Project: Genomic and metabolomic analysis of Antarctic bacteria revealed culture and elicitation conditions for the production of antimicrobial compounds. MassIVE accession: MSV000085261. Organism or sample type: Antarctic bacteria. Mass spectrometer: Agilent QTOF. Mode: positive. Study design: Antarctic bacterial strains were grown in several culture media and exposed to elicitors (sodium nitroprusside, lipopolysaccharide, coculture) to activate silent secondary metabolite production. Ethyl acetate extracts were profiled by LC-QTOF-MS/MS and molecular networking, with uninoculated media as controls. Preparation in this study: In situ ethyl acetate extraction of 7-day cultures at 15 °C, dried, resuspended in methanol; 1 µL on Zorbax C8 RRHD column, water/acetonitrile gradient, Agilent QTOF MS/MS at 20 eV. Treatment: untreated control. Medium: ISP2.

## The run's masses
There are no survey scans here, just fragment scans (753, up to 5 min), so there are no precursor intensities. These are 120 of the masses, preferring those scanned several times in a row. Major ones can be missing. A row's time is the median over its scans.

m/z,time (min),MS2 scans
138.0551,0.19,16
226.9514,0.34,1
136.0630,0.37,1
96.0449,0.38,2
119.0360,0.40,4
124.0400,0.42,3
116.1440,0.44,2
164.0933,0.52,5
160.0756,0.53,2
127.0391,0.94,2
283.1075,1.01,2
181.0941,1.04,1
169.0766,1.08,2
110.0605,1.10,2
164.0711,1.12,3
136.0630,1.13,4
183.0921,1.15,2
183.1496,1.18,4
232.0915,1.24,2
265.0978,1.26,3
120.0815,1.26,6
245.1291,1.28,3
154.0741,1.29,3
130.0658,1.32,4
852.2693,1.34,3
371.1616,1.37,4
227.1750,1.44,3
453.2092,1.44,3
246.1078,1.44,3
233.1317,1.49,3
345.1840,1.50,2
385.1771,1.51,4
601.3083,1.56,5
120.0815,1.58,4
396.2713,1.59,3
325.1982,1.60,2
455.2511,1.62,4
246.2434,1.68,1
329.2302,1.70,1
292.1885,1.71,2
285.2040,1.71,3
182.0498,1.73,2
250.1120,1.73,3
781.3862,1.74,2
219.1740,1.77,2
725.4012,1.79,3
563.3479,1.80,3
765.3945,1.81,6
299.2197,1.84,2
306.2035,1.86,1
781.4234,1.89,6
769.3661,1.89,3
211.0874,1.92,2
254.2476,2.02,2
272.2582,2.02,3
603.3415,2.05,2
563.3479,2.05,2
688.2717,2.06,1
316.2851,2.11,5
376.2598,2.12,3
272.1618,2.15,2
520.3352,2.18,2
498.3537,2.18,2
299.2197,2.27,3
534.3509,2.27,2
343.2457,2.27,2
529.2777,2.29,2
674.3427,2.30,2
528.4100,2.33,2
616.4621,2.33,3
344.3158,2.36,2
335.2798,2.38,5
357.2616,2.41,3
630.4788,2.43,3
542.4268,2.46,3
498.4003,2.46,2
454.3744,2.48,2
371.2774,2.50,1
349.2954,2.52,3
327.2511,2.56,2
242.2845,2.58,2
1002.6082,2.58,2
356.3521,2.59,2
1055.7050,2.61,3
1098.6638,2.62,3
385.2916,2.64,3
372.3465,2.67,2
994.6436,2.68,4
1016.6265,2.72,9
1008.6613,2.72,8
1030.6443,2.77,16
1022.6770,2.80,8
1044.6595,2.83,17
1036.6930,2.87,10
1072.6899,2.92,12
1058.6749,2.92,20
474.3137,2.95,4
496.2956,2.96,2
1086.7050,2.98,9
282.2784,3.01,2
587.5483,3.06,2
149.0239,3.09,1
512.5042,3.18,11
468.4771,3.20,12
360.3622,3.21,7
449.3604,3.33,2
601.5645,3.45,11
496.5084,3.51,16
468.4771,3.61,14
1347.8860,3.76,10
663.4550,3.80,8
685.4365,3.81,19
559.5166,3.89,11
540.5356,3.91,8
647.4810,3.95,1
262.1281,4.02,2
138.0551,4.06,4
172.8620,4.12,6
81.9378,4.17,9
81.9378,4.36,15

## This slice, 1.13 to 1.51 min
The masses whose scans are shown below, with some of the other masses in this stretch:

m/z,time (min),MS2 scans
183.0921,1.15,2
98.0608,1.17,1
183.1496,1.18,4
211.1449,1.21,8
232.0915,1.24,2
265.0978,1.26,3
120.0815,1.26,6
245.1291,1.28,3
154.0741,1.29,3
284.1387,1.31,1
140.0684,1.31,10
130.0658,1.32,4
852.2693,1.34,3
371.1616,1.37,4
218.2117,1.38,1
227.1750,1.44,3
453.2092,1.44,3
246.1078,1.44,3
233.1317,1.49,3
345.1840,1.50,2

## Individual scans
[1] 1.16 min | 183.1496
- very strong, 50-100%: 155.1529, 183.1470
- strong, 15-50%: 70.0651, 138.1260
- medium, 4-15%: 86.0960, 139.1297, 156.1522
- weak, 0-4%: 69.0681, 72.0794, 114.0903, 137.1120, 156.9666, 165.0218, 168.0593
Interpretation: C10H19N2O+; most likely C10H18N2O as [M+H]+. No structure assigned.
Fragment ions: 69.0681 C5H9+; 70.0651 C4H8N+; 72.0794 C4H10N+; 86.0960 C5H12N+ loss of C5H7NO; 114.0903 C6H12NO+ loss of C4H7N; 138.1260 C9H16N+ loss of CH3NO; 155.1529 C9H19N2+ loss of CO; 183.1470 precursor

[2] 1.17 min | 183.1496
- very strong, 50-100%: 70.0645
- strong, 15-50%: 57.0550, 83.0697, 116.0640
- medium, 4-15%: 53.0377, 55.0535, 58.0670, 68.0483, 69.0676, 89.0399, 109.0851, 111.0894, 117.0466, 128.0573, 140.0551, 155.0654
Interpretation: C10H19N2O+; most likely C10H18N2O as [M+H]+. No structure assigned. This scan alone may not settle the call.
Fragment ions: 53.0377 C4H5+; 55.0535 C4H7+; 68.0483 C4H6N+; 70.0645 C4H8N+; 89.0399 C7H5+

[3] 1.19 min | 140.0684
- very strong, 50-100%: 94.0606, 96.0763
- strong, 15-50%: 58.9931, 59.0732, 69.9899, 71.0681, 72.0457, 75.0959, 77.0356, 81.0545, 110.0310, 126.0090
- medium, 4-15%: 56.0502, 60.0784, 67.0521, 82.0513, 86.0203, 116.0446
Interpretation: Best ion formula, uncertain: C5H11NNaO2+. This scan alone may not settle the call.

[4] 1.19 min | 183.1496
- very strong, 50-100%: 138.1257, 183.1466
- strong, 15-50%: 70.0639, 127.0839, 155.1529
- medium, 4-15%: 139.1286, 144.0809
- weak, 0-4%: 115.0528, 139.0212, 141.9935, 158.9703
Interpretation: C10H19N2O+; most likely C10H18N2O as [M+H]+. No structure assigned. This scan alone may not settle the call.
Fragment ions: 70.0639 C4H8N+; 138.1257 C9H16N+ loss of CH3NO; 155.1529 C9H19N2+ loss of CO; 183.1466 precursor

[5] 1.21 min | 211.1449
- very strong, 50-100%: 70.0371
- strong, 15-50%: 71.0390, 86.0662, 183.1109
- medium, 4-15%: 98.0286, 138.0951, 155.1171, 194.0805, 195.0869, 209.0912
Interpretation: Best ion formula, uncertain: C11H19N2O2+.

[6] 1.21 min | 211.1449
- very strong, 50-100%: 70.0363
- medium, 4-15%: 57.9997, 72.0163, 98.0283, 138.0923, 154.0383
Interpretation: Best ion formula, uncertain: C11H19N2O2+. This scan alone may not settle the call. Much of the strong signal is not assigned to this ion.

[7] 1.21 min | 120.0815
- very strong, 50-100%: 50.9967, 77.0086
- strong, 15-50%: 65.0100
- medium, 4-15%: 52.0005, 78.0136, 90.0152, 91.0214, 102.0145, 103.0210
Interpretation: Best ion formula, uncertain: C8H10N+. This scan alone may not settle the call. Much of the strong signal is not assigned to this ion.

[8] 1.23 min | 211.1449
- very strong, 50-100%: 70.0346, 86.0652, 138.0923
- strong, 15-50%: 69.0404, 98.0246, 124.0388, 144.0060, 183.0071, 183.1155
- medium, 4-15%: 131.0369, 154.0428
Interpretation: Best ion formula, uncertain: C11H19N2O2+. This scan alone may not settle the call.

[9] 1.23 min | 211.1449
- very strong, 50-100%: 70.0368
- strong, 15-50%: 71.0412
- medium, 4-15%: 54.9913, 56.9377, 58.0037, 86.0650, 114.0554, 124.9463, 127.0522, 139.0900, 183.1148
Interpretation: Best ion formula, uncertain: C11H19N2O2+. Much of the strong signal is not assigned to this ion.

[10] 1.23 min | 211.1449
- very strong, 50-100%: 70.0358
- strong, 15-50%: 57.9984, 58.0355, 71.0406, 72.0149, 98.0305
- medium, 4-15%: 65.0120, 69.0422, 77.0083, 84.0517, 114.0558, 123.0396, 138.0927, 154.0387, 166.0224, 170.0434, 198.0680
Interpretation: Best ion formula, uncertain: C11H19N2O2+. This scan alone may not settle the call. Much of the strong signal is not assigned to this ion.

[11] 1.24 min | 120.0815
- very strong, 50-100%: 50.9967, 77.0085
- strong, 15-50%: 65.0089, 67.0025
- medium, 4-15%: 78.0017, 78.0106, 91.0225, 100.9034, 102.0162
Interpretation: Best ion formula, uncertain: C8H10N+. This scan alone may not settle the call. Much of the strong signal is not assigned to this ion.

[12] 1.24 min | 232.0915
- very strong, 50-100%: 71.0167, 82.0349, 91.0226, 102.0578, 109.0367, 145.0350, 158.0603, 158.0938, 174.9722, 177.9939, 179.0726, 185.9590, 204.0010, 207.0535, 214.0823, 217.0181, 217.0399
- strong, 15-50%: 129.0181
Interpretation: Mass differences fit H2O to 214.0823.

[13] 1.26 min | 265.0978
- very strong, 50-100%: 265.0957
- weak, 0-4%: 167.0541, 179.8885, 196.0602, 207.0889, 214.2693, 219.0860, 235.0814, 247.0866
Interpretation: Composition C16H13N2O2+; not identified further. This scan alone may not settle the call.

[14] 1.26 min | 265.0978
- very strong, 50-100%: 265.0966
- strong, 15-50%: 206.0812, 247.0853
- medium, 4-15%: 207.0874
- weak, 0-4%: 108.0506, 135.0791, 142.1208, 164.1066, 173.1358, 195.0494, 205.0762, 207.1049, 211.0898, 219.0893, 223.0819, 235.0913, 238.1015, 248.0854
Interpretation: [M+H]+ of C16H12N2O2; best candidate, uncertain: Perlolyrine, OCc1ccc(-c2nccc3c2[nH]c2ccccc23)o1. This scan alone may not settle the call.
Fragment ions: 205.0762 C14H9N2+ loss of C2H4O2; 219.0893 C15H11N2+ loss of CH2O2; 247.0853 C16H11N2O+ loss of H2O; 265.0966 precursor
Chance of each structure for C16H12N2O2 [M+H]+: Perlolyrine, OCc1ccc(-c2nccc3c2[nH]c2ccccc23)o1, p=0.69; something else, p=0.31

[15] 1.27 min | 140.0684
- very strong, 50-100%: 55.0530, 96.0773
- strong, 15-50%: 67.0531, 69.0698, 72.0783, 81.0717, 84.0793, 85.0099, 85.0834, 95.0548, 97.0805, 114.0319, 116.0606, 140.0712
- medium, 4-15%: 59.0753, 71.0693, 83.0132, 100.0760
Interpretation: Best ion formula, uncertain: C5H11NNaO2+. This scan alone may not settle the call.

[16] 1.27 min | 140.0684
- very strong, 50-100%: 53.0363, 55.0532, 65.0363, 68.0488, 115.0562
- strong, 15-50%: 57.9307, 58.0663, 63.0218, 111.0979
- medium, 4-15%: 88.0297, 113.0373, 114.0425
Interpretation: Best ion formula, uncertain: C5H11NNaO2+. This scan alone may not settle the call.
Fragment ions: 55.0532 C4H7+ loss of CH4NNaO2; 58.0663 C3H8N+ loss of C2H3NaO2; 68.0488 C4H6N+
Chance of each structure for C5H11NO2 [M+Na]+: VALINE, CC(C)C(N)C(=O)O, p=0.12; something else, p=0.88

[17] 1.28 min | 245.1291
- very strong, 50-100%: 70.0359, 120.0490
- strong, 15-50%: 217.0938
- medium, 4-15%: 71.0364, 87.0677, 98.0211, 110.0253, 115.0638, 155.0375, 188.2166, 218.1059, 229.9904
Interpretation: Best ion formula, uncertain: C14H17N2O2+. This scan alone may not settle the call.

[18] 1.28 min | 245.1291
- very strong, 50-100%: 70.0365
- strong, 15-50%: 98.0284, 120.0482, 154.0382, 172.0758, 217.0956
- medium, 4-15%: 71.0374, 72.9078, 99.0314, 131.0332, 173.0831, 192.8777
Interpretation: Best ion formula, uncertain: C14H17N2O2+. This scan alone may not settle the call. Much of the strong signal is not assigned to this ion.

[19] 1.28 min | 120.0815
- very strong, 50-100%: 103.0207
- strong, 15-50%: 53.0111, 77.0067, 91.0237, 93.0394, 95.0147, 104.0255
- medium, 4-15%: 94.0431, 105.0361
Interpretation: Best ion formula, uncertain: C8H10N+.

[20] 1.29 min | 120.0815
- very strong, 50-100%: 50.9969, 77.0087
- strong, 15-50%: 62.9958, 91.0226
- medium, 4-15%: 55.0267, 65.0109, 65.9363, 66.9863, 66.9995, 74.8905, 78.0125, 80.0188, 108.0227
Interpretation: Best ion formula, uncertain: C8H10N+. This scan alone may not settle the call. Much of the strong signal is not assigned to this ion.

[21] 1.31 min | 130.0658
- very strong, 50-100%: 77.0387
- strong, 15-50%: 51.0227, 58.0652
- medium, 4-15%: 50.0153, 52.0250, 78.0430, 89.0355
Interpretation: Composition C9H8N+; not identified further. This scan alone may not settle the call.
Fragment ions: 51.0227 C4H3+ loss of C5H5N; 77.0387 C6H5+ loss of C3H3N

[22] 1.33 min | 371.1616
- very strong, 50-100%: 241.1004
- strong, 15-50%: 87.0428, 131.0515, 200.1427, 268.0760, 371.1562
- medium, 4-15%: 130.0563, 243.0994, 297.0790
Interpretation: Ranked ion formulas (unconfirmed): C17H27N2O5S+ 0.16. By mass alone: 87.0428 C4H7O2+.

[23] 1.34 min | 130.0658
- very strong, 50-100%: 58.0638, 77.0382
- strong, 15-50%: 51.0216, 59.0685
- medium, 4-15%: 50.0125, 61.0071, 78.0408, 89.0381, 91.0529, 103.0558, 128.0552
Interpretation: Best ion formula, uncertain: C9H8N+. This scan alone may not settle the call.

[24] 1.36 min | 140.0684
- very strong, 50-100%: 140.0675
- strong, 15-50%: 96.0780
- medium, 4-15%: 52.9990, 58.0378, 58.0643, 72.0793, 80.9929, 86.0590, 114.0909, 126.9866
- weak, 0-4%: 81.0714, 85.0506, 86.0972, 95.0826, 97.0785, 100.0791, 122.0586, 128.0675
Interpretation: C5H11NNaO2+; most likely C5H11NO2 as [M+Na]+. No structure assigned. This scan alone may not settle the call.
Fragment ions: 52.9990 CH2NaO+ loss of C4H9NO; 58.0643 C3H8N+ loss of C2H3NaO2; 72.0793 C4H10N+ loss of CHNaO2; 80.9929 C2H2NaO2+ loss of C3H9N; 86.0590 C4H8NO+ loss of CH3NaO; 96.0780 C4H11NNa+ loss of CO2; 122.0586 C5H9NNaO+ loss of H2O; 140.0675 precursor

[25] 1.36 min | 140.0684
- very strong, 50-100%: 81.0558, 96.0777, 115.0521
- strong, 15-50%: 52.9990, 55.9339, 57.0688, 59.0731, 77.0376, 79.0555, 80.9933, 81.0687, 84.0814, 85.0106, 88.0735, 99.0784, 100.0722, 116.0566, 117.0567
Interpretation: Best ion formula, uncertain: C5H11NNaO2+. This scan alone may not settle the call.

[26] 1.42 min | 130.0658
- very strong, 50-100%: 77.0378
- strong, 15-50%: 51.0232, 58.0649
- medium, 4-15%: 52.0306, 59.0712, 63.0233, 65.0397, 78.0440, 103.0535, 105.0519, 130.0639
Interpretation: Best ion formula, uncertain: C9H8N+. This scan alone may not settle the call.
Fragment ions: 51.0232 C4H3+ loss of C5H5N; 63.0233 C5H3+ loss of C4H5N; 65.0397 C5H5+ loss of C4H3N; 77.0378 C6H5+ loss of C3H3N; 103.0535 C8H7+ loss of HCN; 130.0639 precursor

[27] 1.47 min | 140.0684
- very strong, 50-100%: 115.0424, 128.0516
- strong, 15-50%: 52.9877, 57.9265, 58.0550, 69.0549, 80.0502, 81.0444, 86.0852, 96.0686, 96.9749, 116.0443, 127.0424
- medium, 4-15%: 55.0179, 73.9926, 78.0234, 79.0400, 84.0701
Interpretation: Best ion formula, uncertain: C5H11NNaO2+. This scan alone may not settle the call. Much of the strong signal is not assigned to this ion.

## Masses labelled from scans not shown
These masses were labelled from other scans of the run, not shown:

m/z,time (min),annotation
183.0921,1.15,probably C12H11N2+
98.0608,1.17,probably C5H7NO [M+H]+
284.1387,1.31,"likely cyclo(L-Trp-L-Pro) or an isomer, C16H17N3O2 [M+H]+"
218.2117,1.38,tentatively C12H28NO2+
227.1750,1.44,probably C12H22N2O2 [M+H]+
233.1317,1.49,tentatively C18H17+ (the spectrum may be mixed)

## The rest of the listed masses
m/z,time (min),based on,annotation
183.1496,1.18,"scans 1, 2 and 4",probably C10H18N2O [M+H]+
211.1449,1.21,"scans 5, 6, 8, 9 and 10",tentatively C11H19N2O2+
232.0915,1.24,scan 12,not assigned
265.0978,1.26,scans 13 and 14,"tentatively Perlolyrine, C16H12N2O2 [M+H]+"
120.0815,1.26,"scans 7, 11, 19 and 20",tentatively C8H10N+ (the spectrum may be mixed)
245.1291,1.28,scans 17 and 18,tentatively C14H17N2O2+
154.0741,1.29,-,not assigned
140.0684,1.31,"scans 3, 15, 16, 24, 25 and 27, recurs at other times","probably C5H11NO2 [M+Na]+ (perhaps background, or a peak's tail)"
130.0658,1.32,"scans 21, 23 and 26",probably C9H8N+
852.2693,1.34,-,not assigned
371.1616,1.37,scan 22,not assigned
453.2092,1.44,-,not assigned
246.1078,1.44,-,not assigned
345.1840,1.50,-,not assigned